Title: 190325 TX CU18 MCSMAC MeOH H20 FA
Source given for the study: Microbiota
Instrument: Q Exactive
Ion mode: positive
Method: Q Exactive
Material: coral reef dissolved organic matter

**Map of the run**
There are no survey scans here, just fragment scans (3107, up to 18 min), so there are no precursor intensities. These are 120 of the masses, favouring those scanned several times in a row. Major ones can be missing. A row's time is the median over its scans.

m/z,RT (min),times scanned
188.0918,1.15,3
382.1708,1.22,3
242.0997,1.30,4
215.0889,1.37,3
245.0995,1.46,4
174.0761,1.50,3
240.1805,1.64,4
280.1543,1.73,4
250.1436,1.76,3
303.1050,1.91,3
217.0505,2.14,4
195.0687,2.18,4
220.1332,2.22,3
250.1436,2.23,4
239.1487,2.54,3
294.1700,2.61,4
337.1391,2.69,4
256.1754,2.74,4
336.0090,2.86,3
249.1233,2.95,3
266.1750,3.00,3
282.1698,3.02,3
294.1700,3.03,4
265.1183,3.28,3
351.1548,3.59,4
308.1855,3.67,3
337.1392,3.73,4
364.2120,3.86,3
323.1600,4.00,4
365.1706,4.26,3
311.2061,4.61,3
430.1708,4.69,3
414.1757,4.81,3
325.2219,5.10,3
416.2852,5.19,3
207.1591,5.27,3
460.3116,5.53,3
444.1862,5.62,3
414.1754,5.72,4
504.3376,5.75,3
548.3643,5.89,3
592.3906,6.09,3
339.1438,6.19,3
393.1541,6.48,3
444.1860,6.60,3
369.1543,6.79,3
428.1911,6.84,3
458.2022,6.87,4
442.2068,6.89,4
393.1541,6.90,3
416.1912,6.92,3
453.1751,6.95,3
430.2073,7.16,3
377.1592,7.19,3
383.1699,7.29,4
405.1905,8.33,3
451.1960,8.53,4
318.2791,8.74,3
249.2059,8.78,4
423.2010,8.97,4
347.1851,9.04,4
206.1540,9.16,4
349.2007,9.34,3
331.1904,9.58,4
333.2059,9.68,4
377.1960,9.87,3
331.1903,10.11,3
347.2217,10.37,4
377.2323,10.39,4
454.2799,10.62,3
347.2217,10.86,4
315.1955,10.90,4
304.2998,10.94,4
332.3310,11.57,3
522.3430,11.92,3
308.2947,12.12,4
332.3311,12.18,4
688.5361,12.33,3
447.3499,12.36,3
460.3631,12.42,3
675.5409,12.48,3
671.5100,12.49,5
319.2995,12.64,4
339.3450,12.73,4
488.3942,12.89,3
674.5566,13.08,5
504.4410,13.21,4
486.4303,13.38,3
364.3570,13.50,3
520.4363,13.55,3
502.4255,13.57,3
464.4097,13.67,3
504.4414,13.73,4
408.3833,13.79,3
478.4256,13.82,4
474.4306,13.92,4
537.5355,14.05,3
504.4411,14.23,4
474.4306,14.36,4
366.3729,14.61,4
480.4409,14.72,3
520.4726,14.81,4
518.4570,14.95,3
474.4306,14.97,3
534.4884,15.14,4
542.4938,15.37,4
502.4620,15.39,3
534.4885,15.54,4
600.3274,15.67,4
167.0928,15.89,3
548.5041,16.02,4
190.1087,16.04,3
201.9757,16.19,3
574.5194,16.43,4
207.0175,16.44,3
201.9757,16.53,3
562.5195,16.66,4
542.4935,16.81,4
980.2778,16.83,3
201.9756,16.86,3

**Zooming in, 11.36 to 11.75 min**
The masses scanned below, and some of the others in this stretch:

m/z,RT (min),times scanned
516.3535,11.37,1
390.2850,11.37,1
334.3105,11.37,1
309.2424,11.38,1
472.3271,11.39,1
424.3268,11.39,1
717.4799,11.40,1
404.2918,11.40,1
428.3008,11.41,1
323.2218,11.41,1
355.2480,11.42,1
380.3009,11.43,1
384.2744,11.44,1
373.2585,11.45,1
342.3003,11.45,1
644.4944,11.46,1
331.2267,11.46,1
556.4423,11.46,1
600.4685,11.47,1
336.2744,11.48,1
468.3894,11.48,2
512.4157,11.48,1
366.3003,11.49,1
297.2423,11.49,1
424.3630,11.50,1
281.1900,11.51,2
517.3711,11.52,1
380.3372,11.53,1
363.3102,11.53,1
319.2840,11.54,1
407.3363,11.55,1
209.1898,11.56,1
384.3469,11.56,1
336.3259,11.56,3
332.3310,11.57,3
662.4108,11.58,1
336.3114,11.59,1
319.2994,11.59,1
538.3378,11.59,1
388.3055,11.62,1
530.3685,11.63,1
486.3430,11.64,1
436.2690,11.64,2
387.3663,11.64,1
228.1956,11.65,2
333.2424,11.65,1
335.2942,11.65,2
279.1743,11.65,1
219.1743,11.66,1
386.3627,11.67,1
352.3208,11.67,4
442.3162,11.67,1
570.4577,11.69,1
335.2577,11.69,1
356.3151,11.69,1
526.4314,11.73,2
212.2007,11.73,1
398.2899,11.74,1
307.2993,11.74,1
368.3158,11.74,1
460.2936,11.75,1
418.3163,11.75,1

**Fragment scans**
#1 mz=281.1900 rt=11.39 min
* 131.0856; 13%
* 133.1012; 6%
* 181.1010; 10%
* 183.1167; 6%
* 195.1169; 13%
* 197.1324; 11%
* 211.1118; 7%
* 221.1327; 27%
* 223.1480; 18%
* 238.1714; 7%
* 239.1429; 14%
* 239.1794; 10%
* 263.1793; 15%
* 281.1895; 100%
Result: The ion is C20H25O+.
Annotated peaks: 131.0856 C10H11+ | 133.1012 C10H13+ | 181.1010 C14H13+ | 183.1167 C14H15+ | 195.1169 C15H15+ | 197.1324 C15H17+ | 211.1118 C15H15O+ | 221.1327 C17H17+ | 223.1480 C17H19+ | 238.1714 C18H22+• | 239.1429 C17H19O+ | 239.1794 C18H23+ | 263.1793 C20H23+ | 281.1895 C20H25O+ (precursor)

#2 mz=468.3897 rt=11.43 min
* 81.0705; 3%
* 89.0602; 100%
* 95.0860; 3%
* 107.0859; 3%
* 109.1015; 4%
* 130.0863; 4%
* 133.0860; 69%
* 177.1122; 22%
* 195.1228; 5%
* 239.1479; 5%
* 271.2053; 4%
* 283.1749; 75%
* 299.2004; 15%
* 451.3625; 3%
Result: C24H54NO7+; most likely C24H50O7 as [M+NH4]+. No structure assigned. Likely class: Organooxygen compounds.
Annotated peaks: 109.1015 C8H13+ | 195.1228 C8H19O5+ | 283.1749 C12H27O7+
Ranked candidates for C24H50O7 [M+NH4]+: Hexaethylene glycol monododecyl ether, CCCCCCCCCCCCOCCOCCOCCOCCOCCOCCO (0.27) | CCCCCCCCCCC(C)OCCOCCOCCOCCOCCOCCO (in silico) (0.05) | something else (0.68)

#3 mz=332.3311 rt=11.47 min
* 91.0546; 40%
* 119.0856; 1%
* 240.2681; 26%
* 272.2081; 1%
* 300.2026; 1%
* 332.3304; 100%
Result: Benzyl-dimethyl-tetradecylammonium, CCCCCCCCCCCCCC[N+](C)(C)Cc1ccccc1 or a close isomer (C23H42N, [M]+). Likely class: Benzene and substituted derivatives.
Annotated peaks: 91.0546 C7H7+ | 240.2681 C16H34N+ | 332.3304 C23H42N+ (precursor)

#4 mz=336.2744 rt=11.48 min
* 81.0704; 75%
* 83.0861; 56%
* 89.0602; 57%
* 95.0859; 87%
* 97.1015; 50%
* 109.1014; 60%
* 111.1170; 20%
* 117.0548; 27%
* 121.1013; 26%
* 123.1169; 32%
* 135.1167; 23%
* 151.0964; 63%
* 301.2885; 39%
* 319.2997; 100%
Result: Tentative composition C17H38NO5+. This spectrum alone may not be enough to confirm it.
Annotated peaks: 81.0704 C6H9+ | 83.0861 C6H11+ | 95.0859 C7H11+ | 97.1015 C7H13+ | 109.1014 C8H13+ | 111.1170 C8H15+ | 117.0548 C5H9O3+ | 121.1013 C9H13+ | 123.1169 C9H15+ | 135.1167 C10H15+ | 151.0964 C6H15O4+

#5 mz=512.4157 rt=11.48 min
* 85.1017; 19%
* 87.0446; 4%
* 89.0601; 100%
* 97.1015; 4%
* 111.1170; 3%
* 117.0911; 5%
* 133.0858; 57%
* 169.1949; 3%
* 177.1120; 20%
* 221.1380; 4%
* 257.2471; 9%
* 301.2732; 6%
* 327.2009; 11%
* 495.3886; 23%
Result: C26H58NO8+; most likely C26H54O8 as [M+NH4]+. No structure assigned. Likely class: Organooxygen compounds.
Annotated peaks: 85.1017 C6H13+ | 89.0601 C4H9O2+ | 117.0911 C6H13O2+ | 133.0858 C6H13O3+ | 177.1120 C8H17O4+ | 257.2471 C16H33O2+

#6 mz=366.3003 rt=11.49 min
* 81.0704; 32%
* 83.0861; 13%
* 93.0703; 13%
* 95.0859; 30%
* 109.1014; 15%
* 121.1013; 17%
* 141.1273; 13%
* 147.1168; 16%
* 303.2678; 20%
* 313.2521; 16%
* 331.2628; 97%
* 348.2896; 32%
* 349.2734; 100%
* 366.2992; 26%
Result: The ion is C22H40NO3+.
Annotated peaks: 81.0704 C6H9+ | 83.0861 C6H11+ | 93.0703 C7H9+ | 95.0859 C7H11+ | 109.1014 C8H13+ | 121.1013 C9H13+ | 141.1273 C9H17O+ | 147.1168 C11H15+ | 348.2896 C22H38NO2+ | 366.2992 C22H40NO3+ (precursor)

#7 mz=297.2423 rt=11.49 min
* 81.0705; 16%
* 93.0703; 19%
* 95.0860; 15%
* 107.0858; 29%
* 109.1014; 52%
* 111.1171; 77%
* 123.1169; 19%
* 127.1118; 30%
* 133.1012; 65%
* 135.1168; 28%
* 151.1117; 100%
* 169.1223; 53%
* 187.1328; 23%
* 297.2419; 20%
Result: The ion is C18H33O3+.
Annotated peaks: 81.0705 C6H9+ | 93.0703 C7H9+ | 95.0860 C7H11+ | 107.0858 C8H11+ | 109.1014 C8H13+ | 111.1171 C8H15+ | 123.1169 C9H15+ | 127.1118 C8H15O+ | 133.1012 C10H13+ | 135.1168 C10H15+ | 151.1117 C10H15O+ | 169.1223 C10H17O2+ | 187.1328 C10H19O3+ | 297.2419 C18H33O3+ (precursor)

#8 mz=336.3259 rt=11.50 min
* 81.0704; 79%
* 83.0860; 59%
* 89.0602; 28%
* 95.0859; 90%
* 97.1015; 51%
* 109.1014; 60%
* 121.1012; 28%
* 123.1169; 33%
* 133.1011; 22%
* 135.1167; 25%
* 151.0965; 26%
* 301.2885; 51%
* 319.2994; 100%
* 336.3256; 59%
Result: C22H42NO+; most likely C22H41NO as [M+H]+. No structure assigned.
Annotated peaks: 81.0704 C6H9+ | 83.0860 C6H11+ | 95.0859 C7H11+ | 97.1015 C7H13+ | 109.1014 C8H13+ | 121.1012 C9H13+ | 123.1169 C9H15+ | 133.1011 C10H13+ | 135.1167 C10H15+ | 319.2994 C22H39O+ | 336.3256 C22H42NO+ (precursor)

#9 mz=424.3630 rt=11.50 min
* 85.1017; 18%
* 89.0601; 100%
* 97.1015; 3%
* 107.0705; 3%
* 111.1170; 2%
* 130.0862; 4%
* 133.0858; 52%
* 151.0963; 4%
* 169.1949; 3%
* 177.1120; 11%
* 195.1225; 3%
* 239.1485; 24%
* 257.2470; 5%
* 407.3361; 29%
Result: Likely Laureth-5, CCCCCCCCCCCCOCCOCCOCCOCCOCCO or a close isomer (C22H46O6, [M+NH4]+). Likely class: Organooxygen compounds.
Annotated peaks: 85.1017 C6H13+ | 151.0963 C6H15O4+ | 239.1485 C10H23O6+

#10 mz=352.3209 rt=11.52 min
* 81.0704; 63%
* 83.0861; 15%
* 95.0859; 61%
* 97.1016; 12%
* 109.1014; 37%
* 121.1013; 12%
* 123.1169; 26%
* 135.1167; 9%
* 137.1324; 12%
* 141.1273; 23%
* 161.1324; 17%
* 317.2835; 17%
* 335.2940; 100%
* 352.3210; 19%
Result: The ion is C22H42NO2+.
Annotated peaks: 81.0704 C6H9+ | 83.0861 C6H11+ | 95.0859 C7H11+ | 97.1016 C7H13+ | 109.1014 C8H13+ | 121.1013 C9H13+ | 123.1169 C9H15+ | 135.1167 C10H15+ | 137.1324 C10H17+ | 141.1273 C9H17O+ | 161.1324 C12H17+ | 352.3210 C22H42NO2+ (precursor)

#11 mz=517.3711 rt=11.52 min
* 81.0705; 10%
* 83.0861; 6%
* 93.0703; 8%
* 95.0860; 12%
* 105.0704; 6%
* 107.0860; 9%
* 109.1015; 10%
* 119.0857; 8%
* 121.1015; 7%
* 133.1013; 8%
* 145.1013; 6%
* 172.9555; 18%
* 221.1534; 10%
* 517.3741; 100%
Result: Elutes with scan 5, and together they fit one molecule, C26H54O8, as [M+NH4]+ there and [M+Na]+ here. So this ion is probably C26H54NaO8+.
Annotated peaks: 81.0705 C6H9+ | 83.0861 C6H11+ | 93.0703 C7H9+ | 95.0860 C7H11+ | 105.0704 C8H9+ | 107.0860 C8H11+ | 109.1015 C8H13+ | 119.0857 C9H11+ | 121.1015 C9H13+ | 133.1013 C10H13+ | 145.1013 C11H13+ | 221.1534 C14H21O2+ | 517.3741 C26H54NaO8+ (precursor)

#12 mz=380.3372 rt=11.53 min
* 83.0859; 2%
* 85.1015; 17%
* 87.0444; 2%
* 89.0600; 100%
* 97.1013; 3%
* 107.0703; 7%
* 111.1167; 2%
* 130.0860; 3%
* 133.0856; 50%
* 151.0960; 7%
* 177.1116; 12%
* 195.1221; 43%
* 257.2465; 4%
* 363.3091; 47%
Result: Likely 3,6,9,12-Tetraoxatetracosan-1-ol, CCCCCCCCCCCCOCCOCCOCCOCCO or a close isomer (C20H42O5, [M+NH4]+). Likely class: Organooxygen compounds.
Annotated peaks: 85.1015 C6H13+ | 107.0703 C4H11O3+ | 151.0960 C6H15O4+

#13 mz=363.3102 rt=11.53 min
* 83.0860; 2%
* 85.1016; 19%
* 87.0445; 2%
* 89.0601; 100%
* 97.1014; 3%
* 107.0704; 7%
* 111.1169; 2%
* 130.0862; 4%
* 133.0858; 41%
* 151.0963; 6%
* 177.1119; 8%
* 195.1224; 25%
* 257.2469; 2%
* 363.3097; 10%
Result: Elutes with scan 12, and together they fit one molecule, C20H42O5, as [M+NH4]+ there and [M+H]+ here. That would make the ion C20H43O5+.
Annotated peaks: 85.1016 C6H13+ | 107.0704 C4H11O3+ | 151.0963 C6H15O4+ | 195.1224 C8H19O5+ | 363.3097 C20H43O5+ (precursor)

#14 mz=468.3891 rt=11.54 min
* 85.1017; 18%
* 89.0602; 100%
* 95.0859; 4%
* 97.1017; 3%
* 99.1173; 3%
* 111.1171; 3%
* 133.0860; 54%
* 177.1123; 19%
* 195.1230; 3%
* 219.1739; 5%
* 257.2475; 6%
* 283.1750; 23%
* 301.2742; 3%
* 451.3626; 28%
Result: C24H54NO7+; most likely C24H50O7 as [M+NH4]+. No structure assigned. Likely class: Organooxygen compounds.
Annotated peaks: 85.1017 C6H13+ | 219.1739 C15H23O+ | 257.2475 C16H33O2+ | 283.1750 C12H27O7+ | 451.3626 C24H51O7+
Ranked candidates for C24H50O7 [M+NH4]+: Hexaethylene glycol monododecyl ether, CCCCCCCCCCCCOCCOCCOCCOCCOCCOCCO (0.27) | CCCCCCCCCCC(C)OCCOCCOCCOCCOCCOCCO (in silico) (0.05) | something else (0.68)

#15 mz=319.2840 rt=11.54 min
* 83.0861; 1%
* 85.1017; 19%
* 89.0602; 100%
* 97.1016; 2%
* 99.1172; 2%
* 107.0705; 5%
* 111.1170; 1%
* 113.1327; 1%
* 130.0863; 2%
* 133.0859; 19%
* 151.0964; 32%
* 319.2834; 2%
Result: [M+H]+, C18H38O4, C(CCCCCCCCC)CCOCCOCCOCCO, Triethylene Glycol Monododecyl Ether [level 2] The spectrum does not place double bonds or branches.
Annotated peaks: 85.1017 C6H13+ | 97.1016 C7H13+ | 99.1172 C7H15+ | 107.0705 C4H11O3+ | 111.1170 C8H15+ | 113.1327 C8H17+ | 151.0964 C6H15O4+ | 319.2834 C18H39O4+ (precursor)

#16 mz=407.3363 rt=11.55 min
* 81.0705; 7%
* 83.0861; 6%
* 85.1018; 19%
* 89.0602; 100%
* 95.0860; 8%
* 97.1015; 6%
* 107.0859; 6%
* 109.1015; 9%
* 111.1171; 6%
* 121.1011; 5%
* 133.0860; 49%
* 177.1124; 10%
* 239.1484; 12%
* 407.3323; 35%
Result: Elutes with scan 9, and together they fit one molecule, C22H46O6, as [M+NH4]+ there and [M+H]+ here. Likely Laureth-5, CCCCCCCCCCCCOCCOCCOCCOCCOCCO or a close isomer (C22H46O6, [M+H]+). Likely class: Organooxygen compounds.
Annotated peaks: 81.0705 C6H9+ | 83.0861 C6H11+ | 85.1018 C6H13+ | 95.0860 C7H11+ | 97.1015 C7H13+ | 107.0859 C8H11+ | 109.1015 C8H13+ | 111.1171 C8H15+ | 121.1011 C9H13+

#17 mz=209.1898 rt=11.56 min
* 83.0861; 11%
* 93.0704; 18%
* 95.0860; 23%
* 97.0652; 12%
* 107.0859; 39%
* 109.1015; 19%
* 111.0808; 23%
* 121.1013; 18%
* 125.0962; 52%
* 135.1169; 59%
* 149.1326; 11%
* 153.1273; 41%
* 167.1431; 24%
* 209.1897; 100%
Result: The ion is C14H25O+.
Annotated peaks: 83.0861 C6H11+ | 93.0704 C7H9+ | 95.0860 C7H11+ | 97.0652 C6H9O+ | 107.0859 C8H11+ | 109.1015 C8H13+ | 111.0808 C7H11O+ | 121.1013 C9H13+ | 125.0962 C8H13O+ | 135.1169 C10H15+ | 149.1326 C11H17+ | 153.1273 C10H17O+ | 167.1431 C11H19O+ | 209.1897 C14H25O+ (precursor)

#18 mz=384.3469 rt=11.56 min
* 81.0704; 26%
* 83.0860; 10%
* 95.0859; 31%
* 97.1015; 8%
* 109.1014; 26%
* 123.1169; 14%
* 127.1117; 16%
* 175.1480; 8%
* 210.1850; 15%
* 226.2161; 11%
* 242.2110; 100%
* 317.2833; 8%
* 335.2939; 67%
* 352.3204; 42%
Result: The ion is C23H46NO3+.
Annotated peaks: 81.0704 C6H9+ | 83.0860 C6H11+ | 95.0859 C7H11+ | 97.1015 C7H13+ | 109.1014 C8H13+ | 123.1169 C9H15+ | 127.1117 C8H15O+ | 175.1480 C13H19+ | 210.1850 C13H24NO+ | 226.2161 C14H28NO+ | 242.2110 C14H28NO2+

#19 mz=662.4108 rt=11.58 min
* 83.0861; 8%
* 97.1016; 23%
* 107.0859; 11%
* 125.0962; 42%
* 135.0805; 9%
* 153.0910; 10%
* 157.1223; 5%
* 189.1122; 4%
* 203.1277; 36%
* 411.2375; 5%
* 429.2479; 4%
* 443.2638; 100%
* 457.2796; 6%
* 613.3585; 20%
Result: C33H60NO12+; most likely C33H56O12 as [M+NH4]+. No structure assigned.
Annotated peaks: 83.0861 C6H11+ | 97.1016 C7H13+ | 107.0859 C8H11+ | 125.0962 C8H13O+ | 135.0805 C9H11O+ | 153.0910 C9H13O2+ | 157.1223 C9H17O2+ | 189.1122 C9H17O4+ | 203.1277 C10H19O4+ | 411.2375 C22H35O7+ | 443.2638 C23H39O8+ | 457.2796 C24H41O8+ | 613.3585 C32H53O11+
Ranked candidates for C33H56O12 [M+NH4]+: COC(=O)CCCCCCCC(=O)OCC(COC(=O)CCCCCCCC(=O)OC)OC(=O)CCCCCCCC(=O)OC (in silico) (0.17) | something else (0.83)

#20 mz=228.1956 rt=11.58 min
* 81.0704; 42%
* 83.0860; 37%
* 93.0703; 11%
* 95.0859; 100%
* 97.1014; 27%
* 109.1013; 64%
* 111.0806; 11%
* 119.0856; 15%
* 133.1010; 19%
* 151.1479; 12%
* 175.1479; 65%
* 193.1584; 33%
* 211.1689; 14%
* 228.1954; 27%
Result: The ion is C13H26NO2+. Likely class: Fatty Acyls.
Annotated peaks: 81.0704 C6H9+ | 83.0860 C6H11+ | 93.0703 C7H9+ | 95.0859 C7H11+ | 97.1014 C7H13+ | 109.1013 C8H13+ | 111.0806 C7H11O+ | 119.0856 C9H11+ | 133.1010 C10H13+ | 151.1479 C11H19+ | 175.1479 C13H19+ | 193.1584 C13H21O+ | 211.1689 C13H23O2+ | 228.1954 C13H26NO2+ (precursor)

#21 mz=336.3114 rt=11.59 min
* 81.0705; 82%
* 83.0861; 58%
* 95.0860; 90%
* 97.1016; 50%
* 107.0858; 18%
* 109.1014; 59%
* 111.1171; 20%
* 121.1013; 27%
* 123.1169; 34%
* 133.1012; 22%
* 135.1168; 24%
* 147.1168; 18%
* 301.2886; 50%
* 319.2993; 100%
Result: Small ions: 135.1168 C10H15+, 133.1012 C10H13+, 123.1169 C9H15+, 121.1013 C9H13+, 111.1171 C8H15+, 109.1014 C8H13+, 107.0858 C8H11+, 97.1016 C7H13+, 95.0860 C7H11+, 83.0861 C6H11+, 81.0705 C6H9+.

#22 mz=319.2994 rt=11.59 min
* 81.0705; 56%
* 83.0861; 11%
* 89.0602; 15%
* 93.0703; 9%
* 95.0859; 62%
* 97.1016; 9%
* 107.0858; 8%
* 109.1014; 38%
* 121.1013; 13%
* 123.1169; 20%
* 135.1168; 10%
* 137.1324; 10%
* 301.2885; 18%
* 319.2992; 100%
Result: The ion is C22H39O+. Likely class: Fatty Acyls.
Annotated peaks: 81.0705 C6H9+ | 83.0861 C6H11+ | 93.0703 C7H9+ | 95.0859 C7H11+ | 97.1016 C7H13+ | 107.0858 C8H11+ | 109.1014 C8H13+ | 121.1013 C9H13+ | 123.1169 C9H15+ | 135.1168 C10H15+ | 137.1324 C10H17+ | 319.2992 C22H39O+ (precursor)

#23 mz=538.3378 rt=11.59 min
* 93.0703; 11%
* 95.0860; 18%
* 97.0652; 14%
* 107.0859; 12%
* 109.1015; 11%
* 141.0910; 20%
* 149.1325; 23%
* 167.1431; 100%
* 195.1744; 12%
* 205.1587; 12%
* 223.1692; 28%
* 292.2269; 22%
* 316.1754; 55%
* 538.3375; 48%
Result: Tentative composition C29H48NO8+.
Annotated peaks: 93.0703 C7H9+ | 95.0860 C7H11+ | 97.0652 C6H9O+ | 107.0859 C8H11+ | 109.1015 C8H13+ | 141.0910 C8H13O2+ | 149.1325 C11H17+ | 167.1431 C11H19O+ | 195.1744 C13H23O+ | 205.1587 C14H21O+ | 223.1692 C14H23O2+ | 292.2269 C18H30NO2+ | 316.1754 C15H26NO6+ | 538.3375 C29H48NO8+ (precursor)

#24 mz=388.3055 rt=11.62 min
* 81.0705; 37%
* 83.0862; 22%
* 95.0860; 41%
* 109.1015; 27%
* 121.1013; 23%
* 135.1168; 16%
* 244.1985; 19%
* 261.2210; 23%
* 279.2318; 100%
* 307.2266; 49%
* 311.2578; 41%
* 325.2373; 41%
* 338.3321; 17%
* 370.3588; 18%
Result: C21H42NO5+; most likely C21H38O5 as [M+NH4]+. No structure assigned.
Annotated peaks: 81.0705 C6H9+ | 83.0862 C6H11+ | 95.0860 C7H11+ | 109.1015 C8H13+ | 121.1013 C9H13+ | 135.1168 C10H15+ | 261.2210 C18H29O+ | 279.2318 C18H31O2+ | 307.2266 C19H31O3+ | 311.2578 C19H35O3+ | 325.2373 C19H33O4+

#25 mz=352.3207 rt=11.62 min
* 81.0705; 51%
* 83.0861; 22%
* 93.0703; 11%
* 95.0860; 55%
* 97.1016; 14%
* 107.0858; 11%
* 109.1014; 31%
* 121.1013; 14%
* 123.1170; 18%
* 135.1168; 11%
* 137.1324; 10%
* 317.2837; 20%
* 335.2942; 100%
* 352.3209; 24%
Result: The ion is C22H42NO2+.
Annotated peaks: 81.0705 C6H9+ | 83.0861 C6H11+ | 93.0703 C7H9+ | 95.0860 C7H11+ | 97.1016 C7H13+ | 107.0858 C8H11+ | 109.1014 C8H13+ | 121.1013 C9H13+ | 123.1170 C9H15+ | 135.1168 C10H15+ | 137.1324 C10H17+ | 317.2837 C22H37O+ | 352.3209 C22H42NO2+ (precursor)

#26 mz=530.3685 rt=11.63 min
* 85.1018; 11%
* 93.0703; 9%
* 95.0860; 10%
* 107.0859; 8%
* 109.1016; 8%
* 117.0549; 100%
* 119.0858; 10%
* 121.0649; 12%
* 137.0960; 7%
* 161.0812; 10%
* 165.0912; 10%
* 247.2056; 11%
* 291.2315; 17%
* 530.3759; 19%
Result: [M+NH4]+ of C28H48O8; a weak lead is CCCCCCCCCc1ccc(OCCOCCOCCOCCOCCOCC(=O)OC)cc1 or something close to it.
Annotated peaks: 85.1018 C6H13+ | 93.0703 C7H9+ | 95.0860 C7H11+ | 107.0859 C8H11+ | 109.1016 C8H13+ | 117.0549 C5H9O3+ | 119.0858 C9H11+ | 121.0649 C8H9O+ | 137.0960 C9H13O+ | 161.0812 C7H13O4+ | 165.0912 C10H13O2+ | 247.2056 C17H27O+ | 530.3759 C28H52NO8+ (precursor)
Ranked candidates for C28H48O8 [M+NH4]+: CCCCCCCCCc1ccc(OCCOCCOCCOCCOCCOCC(=O)OC)cc1 (0.27) | CCCCCCC(C)(C)c1ccc(OCCOCCOCCOCCOCCOCC(=O)OC)cc1 (in silico) (0.09) | something else (0.64)

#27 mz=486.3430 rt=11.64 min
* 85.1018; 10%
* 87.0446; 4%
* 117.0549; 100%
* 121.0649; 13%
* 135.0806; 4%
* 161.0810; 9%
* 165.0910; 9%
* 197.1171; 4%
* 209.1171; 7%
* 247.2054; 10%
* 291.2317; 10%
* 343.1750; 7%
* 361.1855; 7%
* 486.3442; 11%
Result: [M+NH4]+ of C26H44O7; a weak lead is CCCCCCCCCc1ccc(OCCOCCOCCOCCOCC(=O)OC)cc1 or something close to it.
Annotated peaks: 85.1018 C6H13+ | 87.0446 C4H7O2+ | 117.0549 C5H9O3+ | 121.0649 C8H9O+ | 161.0810 C7H13O4+ | 165.0910 C10H13O2+ | 209.1171 C12H17O3+ | 247.2054 C17H27O+ | 291.2317 C19H31O2+ | 343.1750 C17H27O7+ | 486.3442 C26H48NO7+ (precursor)

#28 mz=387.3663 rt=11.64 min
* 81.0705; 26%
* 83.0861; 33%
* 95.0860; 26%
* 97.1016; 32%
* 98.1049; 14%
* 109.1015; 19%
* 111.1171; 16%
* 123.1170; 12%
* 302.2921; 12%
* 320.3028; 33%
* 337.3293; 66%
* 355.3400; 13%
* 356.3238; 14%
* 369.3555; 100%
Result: The ion is C23H48NO3+. The selected precursor is its M+1 isotope peak.

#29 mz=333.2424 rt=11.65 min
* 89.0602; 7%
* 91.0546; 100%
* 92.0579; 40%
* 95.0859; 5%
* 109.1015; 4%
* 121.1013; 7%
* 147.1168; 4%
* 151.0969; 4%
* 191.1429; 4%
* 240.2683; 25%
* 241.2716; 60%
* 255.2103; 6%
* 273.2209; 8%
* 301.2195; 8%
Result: Tentative composition C21H33O3+. This spectrum alone may not be enough to confirm it.

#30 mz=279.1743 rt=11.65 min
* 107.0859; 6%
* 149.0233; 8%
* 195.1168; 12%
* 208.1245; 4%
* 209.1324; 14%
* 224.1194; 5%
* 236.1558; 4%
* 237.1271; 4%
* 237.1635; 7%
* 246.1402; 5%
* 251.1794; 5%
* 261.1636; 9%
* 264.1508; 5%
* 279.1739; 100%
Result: The ion is C20H23O+.
Annotated peaks: 107.0859 C8H11+ | 195.1168 C15H15+ | 208.1245 C16H16+• | 209.1324 C16H17+ | 224.1194 C16H16O+• | 236.1558 C18H20+• | 237.1271 C17H17O+ | 237.1635 C18H21+ | 246.1402 C19H18+• | 251.1794 C19H23+ | 261.1636 C20H21+ | 264.1508 C19H20O+• | 279.1739 C20H23O+ (precursor)

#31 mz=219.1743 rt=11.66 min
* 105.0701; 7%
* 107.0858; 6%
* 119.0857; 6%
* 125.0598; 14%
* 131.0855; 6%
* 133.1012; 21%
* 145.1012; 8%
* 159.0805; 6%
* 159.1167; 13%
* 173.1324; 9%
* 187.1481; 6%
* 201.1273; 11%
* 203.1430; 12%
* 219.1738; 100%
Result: The ion is C15H23O+.
Annotated peaks: 105.0701 C8H9+ | 107.0858 C8H11+ | 119.0857 C9H11+ | 131.0855 C10H11+ | 133.1012 C10H13+ | 145.1012 C11H13+ | 159.1167 C12H15+ | 173.1324 C13H17+ | 187.1481 C14H19+ | 203.1430 C14H19O+ | 219.1738 C15H23O+ (precursor)

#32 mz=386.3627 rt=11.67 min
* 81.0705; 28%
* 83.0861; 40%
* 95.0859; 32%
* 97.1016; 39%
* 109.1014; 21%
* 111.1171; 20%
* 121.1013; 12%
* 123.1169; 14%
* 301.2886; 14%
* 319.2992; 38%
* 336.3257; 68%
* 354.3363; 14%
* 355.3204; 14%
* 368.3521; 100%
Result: C23H48NO3+; most likely C23H47NO3 as [M+H]+. No structure assigned. Likely class: Fatty Acyls.
Annotated peaks: 81.0705 C6H9+ | 83.0861 C6H11+ | 95.0859 C7H11+ | 97.1016 C7H13+ | 109.1014 C8H13+ | 111.1171 C8H15+ | 121.1013 C9H13+ | 123.1169 C9H15+ | 368.3521 C23H46NO2+

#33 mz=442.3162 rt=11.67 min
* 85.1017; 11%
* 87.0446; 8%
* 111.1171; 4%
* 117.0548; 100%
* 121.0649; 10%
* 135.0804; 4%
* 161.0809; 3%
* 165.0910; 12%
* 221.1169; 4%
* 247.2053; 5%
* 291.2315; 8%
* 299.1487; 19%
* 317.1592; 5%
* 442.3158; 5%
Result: [M+NH4]+ of C24H40O6; a weak lead is CCCCCCCCCc1ccc(OCCOCCOCCOCC(=O)OC)cc1 or something close to it. Likely class: Phenol ethers.
Annotated peaks: 85.1017 C6H13+ | 87.0446 C4H7O2+ | 117.0548 C5H9O3+ | 121.0649 C8H9O+ | 165.0910 C10H13O2+ | 221.1169 C13H17O3+ | 247.2053 C17H27O+ | 299.1487 C15H23O6+ | 442.3158 C24H44NO6+ (precursor)
Ranked candidates for C24H40O6 [M+NH4]+: CCCCCCCCCc1ccc(OCCOCCOCCOCC(=O)OC)cc1 (0.43) | CCCCCCC(C)(C)c1ccc(OCCOCCOCCOCC(=O)OC)cc1 (in silico) (0.04) | something else (0.53)

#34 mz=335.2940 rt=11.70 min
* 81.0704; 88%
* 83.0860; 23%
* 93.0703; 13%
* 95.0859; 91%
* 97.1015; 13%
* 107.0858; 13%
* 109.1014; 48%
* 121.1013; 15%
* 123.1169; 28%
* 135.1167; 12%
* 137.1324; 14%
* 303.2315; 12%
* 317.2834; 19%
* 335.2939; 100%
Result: The ion is C22H39O2+.
Annotated peaks: 81.0704 C6H9+ | 83.0860 C6H11+ | 93.0703 C7H9+ | 95.0859 C7H11+ | 97.1015 C7H13+ | 107.0858 C8H11+ | 109.1014 C8H13+ | 121.1013 C9H13+ | 123.1169 C9H15+ | 135.1167 C10H15+ | 137.1324 C10H17+ | 335.2939 C22H39O2+ (precursor)

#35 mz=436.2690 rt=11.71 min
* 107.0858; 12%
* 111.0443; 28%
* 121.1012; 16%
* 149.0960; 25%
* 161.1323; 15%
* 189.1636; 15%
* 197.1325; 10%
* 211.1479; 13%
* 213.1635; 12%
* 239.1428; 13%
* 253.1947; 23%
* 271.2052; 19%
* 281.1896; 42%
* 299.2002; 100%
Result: C24H38NO6+; most likely C24H34O6 as [M+NH4]+. No structure assigned.
Annotated peaks: 107.0858 C8H11+ | 111.0443 C6H7O2+ | 121.1012 C9H13+ | 149.0960 C10H13O+ | 161.1323 C12H17+ | 189.1636 C14H21+ | 197.1325 C15H17+ | 211.1479 C16H19+ | 213.1635 C16H21+ | 239.1428 C17H19O+ | 253.1947 C19H25+

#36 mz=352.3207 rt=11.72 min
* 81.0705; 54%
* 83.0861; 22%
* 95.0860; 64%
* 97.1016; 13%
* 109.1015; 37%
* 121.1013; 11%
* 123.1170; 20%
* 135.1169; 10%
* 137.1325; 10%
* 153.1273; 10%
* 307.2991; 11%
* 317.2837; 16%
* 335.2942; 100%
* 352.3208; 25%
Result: The ion is C22H42NO2+.
Annotated peaks: 81.0705 C6H9+ | 83.0861 C6H11+ | 95.0860 C7H11+ | 97.1016 C7H13+ | 109.1015 C8H13+ | 121.1013 C9H13+ | 123.1170 C9H15+ | 135.1169 C10H15+ | 137.1325 C10H17+ | 153.1273 C10H17O+ | 317.2837 C22H37O+ | 352.3208 C22H42NO2+ (precursor)

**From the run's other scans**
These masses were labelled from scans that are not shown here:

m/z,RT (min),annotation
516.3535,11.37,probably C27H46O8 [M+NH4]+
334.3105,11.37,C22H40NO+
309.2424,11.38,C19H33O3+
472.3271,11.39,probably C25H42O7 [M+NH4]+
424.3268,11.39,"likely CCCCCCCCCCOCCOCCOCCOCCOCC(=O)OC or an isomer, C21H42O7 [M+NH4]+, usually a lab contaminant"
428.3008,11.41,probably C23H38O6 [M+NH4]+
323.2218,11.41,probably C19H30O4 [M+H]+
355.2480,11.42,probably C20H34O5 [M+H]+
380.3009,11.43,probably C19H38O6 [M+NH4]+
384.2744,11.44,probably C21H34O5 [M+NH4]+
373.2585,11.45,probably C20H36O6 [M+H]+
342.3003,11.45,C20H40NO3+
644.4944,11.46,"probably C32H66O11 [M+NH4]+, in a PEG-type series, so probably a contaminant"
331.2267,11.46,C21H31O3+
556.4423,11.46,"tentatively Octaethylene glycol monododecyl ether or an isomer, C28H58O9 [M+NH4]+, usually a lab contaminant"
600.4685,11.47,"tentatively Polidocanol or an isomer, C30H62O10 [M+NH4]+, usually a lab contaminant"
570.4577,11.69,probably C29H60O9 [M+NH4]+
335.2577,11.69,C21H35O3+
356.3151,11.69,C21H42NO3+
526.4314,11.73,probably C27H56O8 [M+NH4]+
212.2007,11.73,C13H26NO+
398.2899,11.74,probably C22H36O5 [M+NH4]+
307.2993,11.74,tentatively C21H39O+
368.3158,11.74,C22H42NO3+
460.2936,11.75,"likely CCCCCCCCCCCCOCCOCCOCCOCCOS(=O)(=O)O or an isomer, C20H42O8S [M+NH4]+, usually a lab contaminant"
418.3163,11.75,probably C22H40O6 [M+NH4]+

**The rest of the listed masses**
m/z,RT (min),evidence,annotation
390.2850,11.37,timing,probably [M+NH4]+ of the molecule that gives 373.2585 (C20H36O6)
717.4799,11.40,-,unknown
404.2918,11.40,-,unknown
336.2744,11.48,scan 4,tentatively C17H38NO5+
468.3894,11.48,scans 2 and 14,"probably C24H50O7 [M+NH4]+, in a PEG-type series, so probably a contaminant"
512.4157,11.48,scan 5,"probably C26H54O8 [M+NH4]+, in a PEG-type series, so probably a contaminant"
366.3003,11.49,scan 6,C22H40NO3+
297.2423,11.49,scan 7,C18H33O3+
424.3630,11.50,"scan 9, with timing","probably [M+NH4]+ of the molecule that gives 407.3363 (likely Laureth-5 or an isomer), usually a lab contaminant"
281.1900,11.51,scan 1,C20H25O+
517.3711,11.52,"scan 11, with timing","probably [M+Na]+ of the molecule that gives 512.4157 (C26H54O8), in a PEG-type series, so probably a contaminant"
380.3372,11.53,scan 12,"likely 3,6,9,12-Tetraoxatetracosan-1-ol or an isomer, C20H42O5 [M+NH4]+, usually a lab contaminant"
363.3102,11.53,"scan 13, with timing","probably [M+H]+ of the molecule that gives 380.3372 (likely 3,6,9,12-Tetraoxatetracosan-1-ol or an isomer), usually a lab contaminant"
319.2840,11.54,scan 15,"putatively Triethylene Glycol Monododecyl Ether or an isomer, C18H38O4 [M+H]+, usually a lab contaminant"
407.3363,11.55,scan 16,"likely Laureth-5 or an isomer, C22H46O6 [M+H]+, usually a lab contaminant"
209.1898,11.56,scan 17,C14H25O+
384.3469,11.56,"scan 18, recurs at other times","C23H46NO3+ (perhaps background, or a peak's tail)"
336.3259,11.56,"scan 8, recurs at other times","probably C22H41NO [M+H]+ (perhaps background, or a peak's tail)"
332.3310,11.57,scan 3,"Benzyl-dimethyl-tetradecylammonium or an isomer, C23H42N [M]+, usually a lab contaminant"
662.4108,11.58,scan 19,probably C33H56O12 [M+NH4]+
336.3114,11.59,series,"likely a PEG-type polymer or detergent, in a series 44.026 Da apart in neutral mass"
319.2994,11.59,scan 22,C22H39O+
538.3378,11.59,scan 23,tentatively C29H48NO8+
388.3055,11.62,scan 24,probably C21H38O5 [M+NH4]+
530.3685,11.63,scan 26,"tentatively CCCCCCCCCc1ccc(OCCOCCOCCOCCOCCOCC(=O)OC)cc1 or an isomer, C28H48O8 [M+NH4]+, usually a lab contaminant"
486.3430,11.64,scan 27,"tentatively CCCCCCCCCc1ccc(OCCOCCOCCOCCOCC(=O)OC)cc1 or an isomer, C26H44O7 [M+NH4]+, usually a lab contaminant"
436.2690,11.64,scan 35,probably C24H34O6 [M+NH4]+
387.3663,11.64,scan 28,perhaps an isotope peak of C23H48NO3+
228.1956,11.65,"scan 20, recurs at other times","C13H26NO2+ (perhaps background, or a peak's tail)"
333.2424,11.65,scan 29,tentatively C21H33O3+
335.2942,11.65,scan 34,C22H39O2+
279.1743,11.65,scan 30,C20H23O+
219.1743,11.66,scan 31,C15H23O+
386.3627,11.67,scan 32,probably C23H47NO3 [M+H]+
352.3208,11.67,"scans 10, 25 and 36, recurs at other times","C22H42NO2+ (perhaps background, or a peak's tail)"
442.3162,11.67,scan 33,"tentatively CCCCCCCCCc1ccc(OCCOCCOCCOCC(=O)OC)cc1 or an isomer, C24H40O6 [M+NH4]+, usually a lab contaminant"

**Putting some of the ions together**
- At 11.45 min, 2 masses probably come from one molecule, C20H36O6: 373.2585 [M+H]+ and 390.2850 [M+NH4]+.
- At 11.48 min, 2 masses probably come from one molecule, C26H54O8, in a PEG-type series, so probably a contaminant: 512.4157 [M+NH4]+ and 517.3711 [M+Na]+.
- At 11.53 min, 2 masses probably come from one molecule, likely 3,6,9,12-Tetraoxatetracosan-1-ol or an isomer (C20H42O5), usually a lab contaminant: 380.3372 [M+NH4]+ and 363.3102 [M+H]+.
- At 11.55 min, 2 masses probably come from one molecule, likely Laureth-5 or an isomer (C22H46O6), usually a lab contaminant: 407.3363 [M+H]+ and 424.3630 [M+NH4]+.